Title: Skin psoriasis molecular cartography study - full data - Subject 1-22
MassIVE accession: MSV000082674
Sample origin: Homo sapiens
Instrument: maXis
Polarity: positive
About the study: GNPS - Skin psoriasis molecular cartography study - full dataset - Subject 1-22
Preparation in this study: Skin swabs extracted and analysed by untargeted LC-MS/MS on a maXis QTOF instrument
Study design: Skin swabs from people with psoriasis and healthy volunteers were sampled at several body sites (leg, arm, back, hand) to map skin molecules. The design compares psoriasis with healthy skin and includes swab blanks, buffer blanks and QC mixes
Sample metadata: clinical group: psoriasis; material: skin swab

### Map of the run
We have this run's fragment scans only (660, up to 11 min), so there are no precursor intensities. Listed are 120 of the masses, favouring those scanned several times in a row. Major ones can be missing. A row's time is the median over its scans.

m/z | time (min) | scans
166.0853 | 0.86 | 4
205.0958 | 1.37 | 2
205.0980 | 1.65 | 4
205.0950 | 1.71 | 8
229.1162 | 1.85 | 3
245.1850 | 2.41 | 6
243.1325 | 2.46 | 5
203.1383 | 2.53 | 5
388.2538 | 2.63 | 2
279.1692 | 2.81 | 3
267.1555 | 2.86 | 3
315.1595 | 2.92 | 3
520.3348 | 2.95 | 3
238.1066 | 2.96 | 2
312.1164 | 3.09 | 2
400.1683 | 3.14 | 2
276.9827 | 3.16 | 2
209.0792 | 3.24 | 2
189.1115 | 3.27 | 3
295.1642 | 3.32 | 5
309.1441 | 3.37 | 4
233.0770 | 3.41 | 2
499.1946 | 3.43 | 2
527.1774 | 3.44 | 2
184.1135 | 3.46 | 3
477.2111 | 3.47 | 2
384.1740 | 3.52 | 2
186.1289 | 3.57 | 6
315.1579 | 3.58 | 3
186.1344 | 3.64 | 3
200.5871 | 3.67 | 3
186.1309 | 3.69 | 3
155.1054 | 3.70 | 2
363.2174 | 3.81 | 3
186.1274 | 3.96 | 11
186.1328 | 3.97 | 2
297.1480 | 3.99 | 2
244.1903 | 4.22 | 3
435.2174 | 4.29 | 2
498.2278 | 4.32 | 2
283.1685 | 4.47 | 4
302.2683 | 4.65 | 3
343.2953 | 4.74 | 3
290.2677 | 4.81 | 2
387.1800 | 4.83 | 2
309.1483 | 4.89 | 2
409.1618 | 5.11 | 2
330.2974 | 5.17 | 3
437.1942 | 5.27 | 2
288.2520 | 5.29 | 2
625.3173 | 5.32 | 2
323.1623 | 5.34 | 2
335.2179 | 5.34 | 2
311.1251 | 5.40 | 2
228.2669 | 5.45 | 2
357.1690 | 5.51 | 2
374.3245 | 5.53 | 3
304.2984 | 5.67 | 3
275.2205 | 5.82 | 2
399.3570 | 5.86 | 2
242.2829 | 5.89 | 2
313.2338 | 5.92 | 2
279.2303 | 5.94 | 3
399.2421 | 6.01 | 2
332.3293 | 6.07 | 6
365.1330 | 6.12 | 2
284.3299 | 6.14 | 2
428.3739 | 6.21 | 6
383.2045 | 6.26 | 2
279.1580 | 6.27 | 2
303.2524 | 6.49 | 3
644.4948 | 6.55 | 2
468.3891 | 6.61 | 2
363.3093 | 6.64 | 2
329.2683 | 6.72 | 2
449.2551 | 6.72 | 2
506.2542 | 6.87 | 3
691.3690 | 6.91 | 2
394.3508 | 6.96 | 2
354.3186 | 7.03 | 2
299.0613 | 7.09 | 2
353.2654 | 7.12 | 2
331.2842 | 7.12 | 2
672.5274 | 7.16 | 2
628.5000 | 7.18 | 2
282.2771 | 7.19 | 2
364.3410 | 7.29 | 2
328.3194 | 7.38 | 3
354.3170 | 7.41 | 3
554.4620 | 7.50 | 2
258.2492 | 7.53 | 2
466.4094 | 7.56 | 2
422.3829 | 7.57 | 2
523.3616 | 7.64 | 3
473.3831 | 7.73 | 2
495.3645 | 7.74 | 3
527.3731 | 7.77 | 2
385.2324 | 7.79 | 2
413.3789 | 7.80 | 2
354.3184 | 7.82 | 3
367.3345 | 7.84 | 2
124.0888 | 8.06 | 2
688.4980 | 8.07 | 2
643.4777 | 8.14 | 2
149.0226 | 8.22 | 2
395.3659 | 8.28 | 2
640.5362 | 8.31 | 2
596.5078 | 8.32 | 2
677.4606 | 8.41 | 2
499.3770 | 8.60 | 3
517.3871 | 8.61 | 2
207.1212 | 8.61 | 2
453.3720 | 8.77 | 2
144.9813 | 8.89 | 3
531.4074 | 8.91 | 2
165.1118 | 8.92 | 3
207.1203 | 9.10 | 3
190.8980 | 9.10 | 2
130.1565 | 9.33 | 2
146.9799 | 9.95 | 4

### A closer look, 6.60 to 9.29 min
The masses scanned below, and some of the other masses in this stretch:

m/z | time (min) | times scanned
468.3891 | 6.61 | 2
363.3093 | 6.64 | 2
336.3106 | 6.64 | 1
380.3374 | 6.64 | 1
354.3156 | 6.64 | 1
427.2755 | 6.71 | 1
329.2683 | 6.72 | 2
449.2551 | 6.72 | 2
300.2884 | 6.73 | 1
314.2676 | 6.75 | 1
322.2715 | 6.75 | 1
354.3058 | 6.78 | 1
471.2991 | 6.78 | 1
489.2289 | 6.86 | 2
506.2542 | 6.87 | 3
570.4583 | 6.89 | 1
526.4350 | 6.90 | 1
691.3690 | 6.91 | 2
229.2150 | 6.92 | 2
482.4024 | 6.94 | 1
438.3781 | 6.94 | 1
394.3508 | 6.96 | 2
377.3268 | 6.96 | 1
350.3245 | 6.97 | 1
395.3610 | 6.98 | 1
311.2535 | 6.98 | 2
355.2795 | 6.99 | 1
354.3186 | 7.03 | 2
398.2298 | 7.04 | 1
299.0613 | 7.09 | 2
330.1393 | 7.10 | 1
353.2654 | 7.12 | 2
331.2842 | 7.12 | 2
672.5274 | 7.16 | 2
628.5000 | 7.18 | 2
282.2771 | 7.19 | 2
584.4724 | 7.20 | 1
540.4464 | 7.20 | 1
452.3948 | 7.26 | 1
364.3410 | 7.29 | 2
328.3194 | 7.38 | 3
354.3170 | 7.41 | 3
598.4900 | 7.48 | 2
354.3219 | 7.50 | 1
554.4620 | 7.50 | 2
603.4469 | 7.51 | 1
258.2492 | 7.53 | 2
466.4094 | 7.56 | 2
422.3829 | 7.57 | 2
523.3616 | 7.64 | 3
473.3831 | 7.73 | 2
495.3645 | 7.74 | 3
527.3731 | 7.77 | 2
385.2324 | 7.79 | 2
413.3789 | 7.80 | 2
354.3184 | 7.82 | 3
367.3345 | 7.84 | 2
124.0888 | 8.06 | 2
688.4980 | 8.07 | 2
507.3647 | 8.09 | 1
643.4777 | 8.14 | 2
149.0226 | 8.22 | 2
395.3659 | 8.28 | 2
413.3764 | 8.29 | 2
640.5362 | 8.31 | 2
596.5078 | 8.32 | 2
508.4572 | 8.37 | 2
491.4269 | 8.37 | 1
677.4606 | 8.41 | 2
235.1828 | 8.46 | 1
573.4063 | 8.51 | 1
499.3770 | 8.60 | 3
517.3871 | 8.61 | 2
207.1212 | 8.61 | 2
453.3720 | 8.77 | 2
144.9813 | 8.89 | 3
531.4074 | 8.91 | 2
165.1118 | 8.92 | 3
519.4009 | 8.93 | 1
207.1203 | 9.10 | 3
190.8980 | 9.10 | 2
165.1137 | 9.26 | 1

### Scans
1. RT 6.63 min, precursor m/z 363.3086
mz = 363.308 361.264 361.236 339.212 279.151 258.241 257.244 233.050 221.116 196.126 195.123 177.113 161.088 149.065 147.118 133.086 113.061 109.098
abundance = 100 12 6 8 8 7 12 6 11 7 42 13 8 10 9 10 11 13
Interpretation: Tentatively 3,6,9,12-Tetraoxatetracosan-1-ol, CCCCCCCCCCCCOCCOCCOCCOCCO or a related isomer (C20H42O5, [M+H]+).

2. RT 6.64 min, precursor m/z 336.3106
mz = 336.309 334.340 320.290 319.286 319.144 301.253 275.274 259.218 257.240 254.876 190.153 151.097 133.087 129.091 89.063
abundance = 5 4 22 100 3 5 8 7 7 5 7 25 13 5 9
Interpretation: Tentative composition C18H42NO4+. A better scan would help confirm this. Estimated probability 0.73.
Annotated peaks: 336.309 C18H42NO4+ (precursor) | 319.286 C18H39O4+ loss of NH3 | 151.097 C6H15O4+ loss of C12H27N | 129.091 C7H13O2+
Possible structures for C18H38O4 [M+NH4]+ (probability): 10% Triethylene Glycol Monododecyl Ether, CCCCCCCCCCCCOCCOCCOCCO | 90% none of these

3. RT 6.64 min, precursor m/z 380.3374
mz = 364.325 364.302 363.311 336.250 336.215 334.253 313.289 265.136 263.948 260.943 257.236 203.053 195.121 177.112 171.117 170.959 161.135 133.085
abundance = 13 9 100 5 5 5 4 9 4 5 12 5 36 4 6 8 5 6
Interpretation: Comes out with scan 1, and together they fit one molecule, C20H42O5, as [M+H]+ there and [M+NH4]+ here. Likely 3,6,9,12-Tetraoxatetracosan-1-ol, CCCCCCCCCCCCOCCOCCOCCOCCO or a close isomer (C20H42O5, [M+NH4]+). Estimated probability 0.77.
Annotated peaks: 363.311 C20H43O5+ loss of NH3

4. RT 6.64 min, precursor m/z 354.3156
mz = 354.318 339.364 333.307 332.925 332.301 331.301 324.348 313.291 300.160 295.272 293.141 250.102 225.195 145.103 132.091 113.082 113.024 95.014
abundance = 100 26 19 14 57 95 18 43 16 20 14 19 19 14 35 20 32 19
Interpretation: By mass alone: 113.024 C5H5O3+, 95.014 C5H3O2+.

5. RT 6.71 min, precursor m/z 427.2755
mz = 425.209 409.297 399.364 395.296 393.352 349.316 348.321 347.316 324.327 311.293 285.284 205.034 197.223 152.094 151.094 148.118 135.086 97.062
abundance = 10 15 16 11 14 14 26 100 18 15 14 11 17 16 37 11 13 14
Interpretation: Tentative composition C20H43O7S+. A better scan would help confirm this. Some main peaks are unassigned, so the spectrum may be mixed.

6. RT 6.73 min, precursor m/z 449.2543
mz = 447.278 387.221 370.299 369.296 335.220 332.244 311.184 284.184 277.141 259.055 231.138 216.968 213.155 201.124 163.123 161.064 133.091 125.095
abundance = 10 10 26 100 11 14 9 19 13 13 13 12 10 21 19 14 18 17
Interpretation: Ion C20H42NaO7S+, likely [M+Na]+ of C20H42O7S; structure open.

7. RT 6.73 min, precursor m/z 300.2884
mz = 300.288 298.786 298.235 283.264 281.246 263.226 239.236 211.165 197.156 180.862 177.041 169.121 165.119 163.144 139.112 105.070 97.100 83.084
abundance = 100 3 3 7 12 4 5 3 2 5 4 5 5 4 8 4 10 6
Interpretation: Tentative composition C18H38NO2+.

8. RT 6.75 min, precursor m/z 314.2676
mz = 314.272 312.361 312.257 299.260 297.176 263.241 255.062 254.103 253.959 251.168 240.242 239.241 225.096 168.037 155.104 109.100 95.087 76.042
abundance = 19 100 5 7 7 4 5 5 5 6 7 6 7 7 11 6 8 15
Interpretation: Tentative composition C18H36NO3+. Some main peaks are unassigned, so the spectrum may be mixed.

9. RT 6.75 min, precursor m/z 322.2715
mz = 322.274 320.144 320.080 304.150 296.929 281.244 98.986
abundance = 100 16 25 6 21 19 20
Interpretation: Composition C20H36NO2+; not identified further. A better scan would help confirm this.

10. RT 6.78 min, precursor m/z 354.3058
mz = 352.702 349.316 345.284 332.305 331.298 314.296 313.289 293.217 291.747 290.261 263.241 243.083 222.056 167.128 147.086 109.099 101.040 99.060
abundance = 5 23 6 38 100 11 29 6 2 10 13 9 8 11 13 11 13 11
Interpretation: Neutral losses: C3H9NO2 to 263.241. By mass alone: 101.040 C8H5+.

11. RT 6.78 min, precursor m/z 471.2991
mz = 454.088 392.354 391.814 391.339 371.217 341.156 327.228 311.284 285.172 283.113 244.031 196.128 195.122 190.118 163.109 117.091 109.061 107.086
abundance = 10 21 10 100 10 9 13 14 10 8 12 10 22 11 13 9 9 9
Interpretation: Tentative composition C22H47O8S+. A better scan would help confirm this. Estimated probability 0.73.
Annotated peaks: 391.339 C22H47O5+ loss of SO3 | 195.122 C8H19O5+ | 117.091 C6H13O2+ | 107.086 C8H11+
Possible structures for C22H46O8S [M+H]+ (probability): 27% CCCCCCCCCCCCCCOCCOCCOCCOCCOS(=O)(=O)O | 9% CCCCCCCCCCCCOCCOCCOCCOCC(CC)OS(=O)(=O)O | 4% CCCCCCCCCCOCCCOCCCOCCCOCCCOS(=O)(=O)O | 60% none of these

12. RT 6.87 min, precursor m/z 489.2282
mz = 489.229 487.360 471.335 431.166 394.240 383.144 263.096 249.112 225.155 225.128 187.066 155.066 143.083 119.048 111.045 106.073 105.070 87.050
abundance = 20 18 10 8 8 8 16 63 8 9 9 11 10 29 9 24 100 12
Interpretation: Tentative composition C30H33O6+. Another ion of the same compound would help confirm this. Estimated probability 0.88.
Annotated peaks: 489.229 C30H33O6+ (precursor) | 249.112 C14H17O4+ | 225.128 C16H17O+ | 119.048 C8H7O+ | 111.045 C6H7O2+ | 105.070 C8H9+

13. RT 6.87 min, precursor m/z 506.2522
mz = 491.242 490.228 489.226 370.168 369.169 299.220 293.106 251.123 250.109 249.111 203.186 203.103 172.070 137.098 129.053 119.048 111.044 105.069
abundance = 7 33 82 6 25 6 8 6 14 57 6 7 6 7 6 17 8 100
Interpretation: Ion C30H36NO6+, likely [M+NH4]+ of C30H32O6; structure open. Estimated probability 0.88.
Annotated peaks: 489.226 C30H33O6+ loss of NH3 | 369.169 C22H25O5+ loss of C8H11NO | 250.109 C13H16NO4+ | 249.111 C14H17O4+ | 111.044 C6H7O2+ | 105.069 C8H9+
Possible structures for C30H32O6 [M+NH4]+ (probability): 21% Cc1ccc(C2OCC(C3OC(c4ccc(C)cc4)OC4COC(c5ccc(C)cc5)OC43)O2)cc1 | 79% none of these

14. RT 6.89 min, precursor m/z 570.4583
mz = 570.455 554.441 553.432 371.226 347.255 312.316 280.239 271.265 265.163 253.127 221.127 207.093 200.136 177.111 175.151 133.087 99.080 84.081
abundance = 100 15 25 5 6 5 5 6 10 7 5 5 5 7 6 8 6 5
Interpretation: Composition C29H64NO9+; not identified further. Estimated probability 0.94. Likely class: Organooxygen compounds. A better scan would help confirm this.
Annotated peaks: 570.455 C29H64NO9+ (precursor) | 553.432 C29H61O9+ loss of NH3 | 371.226 C16H35O9+ loss of C13H29N | 271.265 C17H35O2+ | 265.163 C12H25O6+ | 253.127 C10H21O7+ | 177.111 C8H17O4+ | 99.080 C6H11O+

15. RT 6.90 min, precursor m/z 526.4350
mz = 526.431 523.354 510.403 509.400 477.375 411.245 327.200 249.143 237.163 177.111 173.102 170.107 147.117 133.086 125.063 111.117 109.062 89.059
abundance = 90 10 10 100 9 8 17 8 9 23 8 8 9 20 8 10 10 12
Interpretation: Tentative composition C27H60NO8+. A better scan would help confirm this.

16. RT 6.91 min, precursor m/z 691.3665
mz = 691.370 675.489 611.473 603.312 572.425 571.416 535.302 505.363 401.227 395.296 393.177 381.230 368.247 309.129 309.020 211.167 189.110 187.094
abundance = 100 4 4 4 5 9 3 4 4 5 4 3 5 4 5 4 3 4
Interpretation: Tentative composition C35H56NaO12+. Estimated probability 0.57.
Annotated peaks: 691.370 C35H56NaO12+ (precursor) | 535.302 C33H43O6+ | 505.363 C32H50NaO3+ loss of C3H6O9 | 401.227 C22H34NaO5+ | 395.296 C27H39O2+ | 393.177 C17H29O10+ | 381.230 C21H33O6+ | 211.167 C11H24NaO2+ | 187.094 C7H16NaO4+

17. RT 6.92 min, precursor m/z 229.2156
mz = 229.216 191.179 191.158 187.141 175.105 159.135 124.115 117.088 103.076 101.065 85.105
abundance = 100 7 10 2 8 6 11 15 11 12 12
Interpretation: Ion C14H29O2+, likely [M+H]+ of C14H28O2; structure open.

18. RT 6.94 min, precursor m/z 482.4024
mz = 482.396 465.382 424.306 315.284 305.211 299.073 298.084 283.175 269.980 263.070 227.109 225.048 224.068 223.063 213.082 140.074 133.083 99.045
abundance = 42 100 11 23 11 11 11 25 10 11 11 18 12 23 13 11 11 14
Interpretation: Tentative composition C25H56NO7+. A better scan would help confirm this.

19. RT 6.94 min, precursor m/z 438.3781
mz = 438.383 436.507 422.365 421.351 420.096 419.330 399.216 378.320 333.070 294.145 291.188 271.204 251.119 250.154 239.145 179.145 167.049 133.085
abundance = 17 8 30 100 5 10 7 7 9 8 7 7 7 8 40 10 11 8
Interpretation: Tentative composition C23H52NO6+. A better scan would help confirm this.

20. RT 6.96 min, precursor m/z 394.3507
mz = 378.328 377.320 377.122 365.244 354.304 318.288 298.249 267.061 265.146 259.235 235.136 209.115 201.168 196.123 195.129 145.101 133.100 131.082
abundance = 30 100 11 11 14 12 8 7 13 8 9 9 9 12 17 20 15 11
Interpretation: Composition C21H48NO5+; not identified further. A better scan would help confirm this. Some main peaks are unassigned, so the spectrum may be mixed.

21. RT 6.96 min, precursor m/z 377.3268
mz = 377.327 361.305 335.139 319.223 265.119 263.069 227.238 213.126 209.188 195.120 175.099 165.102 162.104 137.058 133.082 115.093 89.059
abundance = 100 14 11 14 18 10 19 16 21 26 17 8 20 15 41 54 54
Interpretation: Ion C21H45O5+, likely [M+H]+ of C21H44O5; structure open. Some main peaks are unassigned, so the spectrum may be mixed.

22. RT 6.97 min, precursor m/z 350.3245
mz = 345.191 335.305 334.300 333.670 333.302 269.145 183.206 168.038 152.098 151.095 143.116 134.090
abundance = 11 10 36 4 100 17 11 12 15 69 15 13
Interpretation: Tentatively 2-[2-(2-tridecoxyethoxy)ethoxy]ethanol, CCCCCCCCCCCCCOCCOCCOCCO or a related isomer (C19H40O4, [M+NH4]+). A better scan would help confirm this. Estimated probability 0.65.
Annotated peaks: 333.302 C19H41O4+ loss of NH3 | 151.095 C6H15O4+ loss of C13H29N

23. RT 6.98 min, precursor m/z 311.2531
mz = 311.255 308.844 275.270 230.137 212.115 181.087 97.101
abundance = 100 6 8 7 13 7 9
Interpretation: Tentative composition C17H36NaO3+. Another ion of the same compound would help confirm this.

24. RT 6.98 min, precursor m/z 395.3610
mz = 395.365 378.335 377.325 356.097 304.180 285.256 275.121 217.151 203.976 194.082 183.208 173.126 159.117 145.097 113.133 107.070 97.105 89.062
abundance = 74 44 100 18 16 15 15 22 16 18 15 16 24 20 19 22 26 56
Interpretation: Neutral losses: NH3 to 378.335. By mass alone: 159.117 C12H15+, 113.133 C8H17+, 107.070 C4H11O3+.

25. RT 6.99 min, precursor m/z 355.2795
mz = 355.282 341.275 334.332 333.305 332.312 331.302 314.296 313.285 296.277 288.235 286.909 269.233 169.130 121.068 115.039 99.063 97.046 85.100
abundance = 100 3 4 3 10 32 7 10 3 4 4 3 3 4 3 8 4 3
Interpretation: Comes out with scan 22, and together they fit one molecule, C19H40O4, as [M+NH4]+ there and [M+Na]+ here. That would make the ion C19H40NaO4+.

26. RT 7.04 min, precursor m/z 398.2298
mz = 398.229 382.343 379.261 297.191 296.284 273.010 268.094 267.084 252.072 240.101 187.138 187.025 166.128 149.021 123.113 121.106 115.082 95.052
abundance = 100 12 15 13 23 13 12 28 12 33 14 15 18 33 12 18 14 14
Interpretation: Tentative composition C24H32NO4+. Some main peaks are unassigned, so the spectrum may be mixed.

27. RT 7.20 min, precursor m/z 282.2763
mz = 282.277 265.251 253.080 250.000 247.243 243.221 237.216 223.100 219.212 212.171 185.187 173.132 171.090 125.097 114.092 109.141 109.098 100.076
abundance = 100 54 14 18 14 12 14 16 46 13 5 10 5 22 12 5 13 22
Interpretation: Neutral losses: NH3 to 265.251.

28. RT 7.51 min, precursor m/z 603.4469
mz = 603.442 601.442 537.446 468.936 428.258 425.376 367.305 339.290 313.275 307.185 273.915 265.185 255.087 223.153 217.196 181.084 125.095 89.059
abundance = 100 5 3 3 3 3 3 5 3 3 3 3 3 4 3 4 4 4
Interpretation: Tentative composition C31H64NaO9+. Another ion of the same compound would help confirm this.

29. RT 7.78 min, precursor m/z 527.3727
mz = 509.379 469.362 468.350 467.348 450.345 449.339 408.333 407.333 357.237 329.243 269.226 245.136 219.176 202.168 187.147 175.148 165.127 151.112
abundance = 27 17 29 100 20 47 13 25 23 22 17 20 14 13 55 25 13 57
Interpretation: Composition C33H51O5+; not identified further. Estimated probability 0.99.
Annotated peaks: 467.348 C31H47O3+ loss of C2H4O2 | 449.339 C31H45O2+ loss of C2H6O3 | 407.333 C29H43O+ loss of C4H8O4 | 269.226 C20H29+ | 245.136 C12H21O5+ | 187.147 C14H19+ | 175.148 C13H19+ | 165.127 C11H17O+ | 151.112 C10H15O+
Possible structures for C33H50O5 [M+H]+ (probability): 6% COC(=O)C12CCC3(C)C(=CCC4C5(C)CCC(=O)C(C)(C)C5CCC43C)C1CC(C)(C)C(OC(C)=O)C2 | 5% COC(=O)C12CCC(C)=C(C=CC34OC3(C)CCC3C(C)(C)C(OC(C)=O)CCC34C)C1CC(C)(C)CC2 | 89% none of these

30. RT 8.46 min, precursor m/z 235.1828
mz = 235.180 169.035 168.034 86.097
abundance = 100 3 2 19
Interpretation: Ion C14H23N2O+, likely [M+H]+ of C14H22N2O; structure open. Estimated probability 0.90.
Annotated peaks: 235.180 C14H23N2O+ (precursor) | 86.097 C5H12N+ loss of C9H11NO

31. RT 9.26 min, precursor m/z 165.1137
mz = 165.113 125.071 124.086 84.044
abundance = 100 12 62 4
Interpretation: Composition C8H13N4+; not identified further. Estimated probability 1.00.
Annotated peaks: 165.113 C8H13N4+ (precursor) | 124.086 C6H10N3+ loss of C2H3N

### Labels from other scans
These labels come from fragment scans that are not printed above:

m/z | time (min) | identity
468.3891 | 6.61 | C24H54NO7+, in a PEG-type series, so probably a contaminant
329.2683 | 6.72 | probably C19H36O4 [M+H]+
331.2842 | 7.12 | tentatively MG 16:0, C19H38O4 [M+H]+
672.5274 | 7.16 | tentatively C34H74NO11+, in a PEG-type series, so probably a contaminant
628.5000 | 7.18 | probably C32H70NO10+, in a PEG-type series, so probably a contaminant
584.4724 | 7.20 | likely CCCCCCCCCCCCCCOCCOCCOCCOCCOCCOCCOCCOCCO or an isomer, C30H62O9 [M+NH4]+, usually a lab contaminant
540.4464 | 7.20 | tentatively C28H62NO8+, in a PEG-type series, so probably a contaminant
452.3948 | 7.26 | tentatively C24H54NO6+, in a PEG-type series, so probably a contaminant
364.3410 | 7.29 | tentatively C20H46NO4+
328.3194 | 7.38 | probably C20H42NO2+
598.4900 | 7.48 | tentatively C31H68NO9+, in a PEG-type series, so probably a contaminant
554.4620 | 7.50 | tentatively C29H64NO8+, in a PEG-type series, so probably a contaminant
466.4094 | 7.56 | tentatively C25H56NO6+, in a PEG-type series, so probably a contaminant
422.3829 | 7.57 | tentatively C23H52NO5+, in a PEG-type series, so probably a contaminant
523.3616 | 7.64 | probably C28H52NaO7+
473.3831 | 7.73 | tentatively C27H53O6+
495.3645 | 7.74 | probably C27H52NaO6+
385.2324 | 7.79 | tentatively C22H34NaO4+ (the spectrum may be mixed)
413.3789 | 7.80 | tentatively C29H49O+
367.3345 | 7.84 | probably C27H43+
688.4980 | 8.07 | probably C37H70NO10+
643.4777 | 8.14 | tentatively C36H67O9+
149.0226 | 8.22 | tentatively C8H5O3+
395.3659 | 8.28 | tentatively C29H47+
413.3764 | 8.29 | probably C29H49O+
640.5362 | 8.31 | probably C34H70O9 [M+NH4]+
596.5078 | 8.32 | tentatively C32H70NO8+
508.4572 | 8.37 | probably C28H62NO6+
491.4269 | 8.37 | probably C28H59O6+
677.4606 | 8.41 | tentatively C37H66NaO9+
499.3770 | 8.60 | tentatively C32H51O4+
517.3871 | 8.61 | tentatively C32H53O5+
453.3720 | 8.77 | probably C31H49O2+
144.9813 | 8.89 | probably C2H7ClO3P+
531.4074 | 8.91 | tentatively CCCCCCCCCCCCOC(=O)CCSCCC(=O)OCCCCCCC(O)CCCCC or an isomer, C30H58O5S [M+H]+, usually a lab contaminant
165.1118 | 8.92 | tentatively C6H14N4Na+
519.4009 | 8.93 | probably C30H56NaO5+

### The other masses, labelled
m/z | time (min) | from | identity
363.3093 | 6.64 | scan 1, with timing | probably [M+H]+ of the molecule that gives 380.3374 (likely 3,6,9,12-Tetraoxatetracosan-1-ol or an isomer), usually a lab contaminant
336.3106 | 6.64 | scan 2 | tentatively C18H42NO4+, in a PEG-type series, so probably a contaminant
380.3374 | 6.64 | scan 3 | likely 3,6,9,12-Tetraoxatetracosan-1-ol or an isomer, C20H42O5 [M+NH4]+, usually a lab contaminant
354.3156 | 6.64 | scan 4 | not assigned
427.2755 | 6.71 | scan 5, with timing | probably [M+H]+ of the molecule that gives 449.2551 (C20H42O7S)
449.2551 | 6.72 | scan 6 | probably C20H42O7S [M+Na]+
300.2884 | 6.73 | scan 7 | tentatively C18H38NO2+
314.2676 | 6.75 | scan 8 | tentatively C18H36NO3+ (the spectrum may be mixed)
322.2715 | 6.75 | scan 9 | probably C20H36NO2+
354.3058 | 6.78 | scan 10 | not assigned
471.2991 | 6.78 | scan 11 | tentatively C22H47O8S+
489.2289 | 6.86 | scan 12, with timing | probably [M+H]+ of the molecule that gives 506.2542 (C30H32O6)
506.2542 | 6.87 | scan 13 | probably C30H32O6 [M+NH4]+
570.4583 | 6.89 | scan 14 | probably C29H64NO9+
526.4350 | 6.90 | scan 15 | tentatively C27H60NO8+
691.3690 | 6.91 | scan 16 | tentatively C35H56NaO12+
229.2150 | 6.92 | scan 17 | probably C14H28O2 [M+H]+
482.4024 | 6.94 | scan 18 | tentatively C25H56NO7+
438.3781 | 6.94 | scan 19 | tentatively C23H52NO6+
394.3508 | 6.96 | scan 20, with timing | probably [M+NH4]+ of the molecule that gives 377.3268 (C21H44O5)
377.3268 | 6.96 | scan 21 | probably C21H44O5 [M+H]+ (the spectrum may be mixed)
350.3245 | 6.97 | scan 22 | tentatively 2-[2-(2-tridecoxyethoxy)ethoxy]ethanol or an isomer, C19H40O4 [M+NH4]+, usually a lab contaminant
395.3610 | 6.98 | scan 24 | not assigned
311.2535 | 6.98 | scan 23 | tentatively C17H36NaO3+
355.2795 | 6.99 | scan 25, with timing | probably [M+Na]+ of the molecule that gives 350.3245 (tentatively 2-[2-(2-tridecoxyethoxy)ethoxy]ethanol or an isomer), usually a lab contaminant
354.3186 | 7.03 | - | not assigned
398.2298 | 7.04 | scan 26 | tentatively C24H32NO4+ (the spectrum may be mixed)
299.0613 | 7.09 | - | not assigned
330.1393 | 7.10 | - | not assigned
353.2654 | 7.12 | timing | probably [M+Na]+ of the molecule that gives 331.2842 (tentatively MG 16:0)
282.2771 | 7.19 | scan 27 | not assigned
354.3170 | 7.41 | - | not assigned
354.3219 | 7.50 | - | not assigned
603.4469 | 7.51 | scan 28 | tentatively C31H64NaO9+
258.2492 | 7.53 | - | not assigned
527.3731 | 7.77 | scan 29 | C33H51O5+
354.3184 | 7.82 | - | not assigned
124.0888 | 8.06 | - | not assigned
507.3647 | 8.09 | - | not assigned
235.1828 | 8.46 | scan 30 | probably C14H22N2O [M+H]+
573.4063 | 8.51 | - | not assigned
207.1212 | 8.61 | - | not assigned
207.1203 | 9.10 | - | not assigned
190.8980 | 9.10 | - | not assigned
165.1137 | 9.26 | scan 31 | C8H13N4+

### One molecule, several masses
- At 6.64 min, 2 masses probably come from one molecule, likely 3,6,9,12-Tetraoxatetracosan-1-ol or an isomer (C20H42O5), usually a lab contaminant: 380.3374 [M+NH4]+ and 363.3093 [M+H]+.
- At 6.72 min, 2 masses probably come from one molecule, C20H42O7S: 449.2551 [M+Na]+ and 427.2755 [M+H]+.
- At 6.87 min, 2 masses probably come from one molecule, C30H32O6: 506.2542 [M+NH4]+ and 489.2289 [M+H]+.
- At 6.96 min, 2 masses probably come from one molecule, C21H44O5: 377.3268 [M+H]+ and 394.3508 [M+NH4]+.
- At 6.97 min, 2 masses probably come from one molecule, tentatively 2-[2-(2-tridecoxyethoxy)ethoxy]ethanol or an isomer (C19H40O4), usually a lab contaminant: 350.3245 [M+NH4]+ and 355.2795 [M+Na]+.
- At 7.12 min, 2 masses probably come from one molecule, tentatively MG 16:0 (C19H38O4): 331.2842 [M+H]+ and 353.2654 [M+Na]+.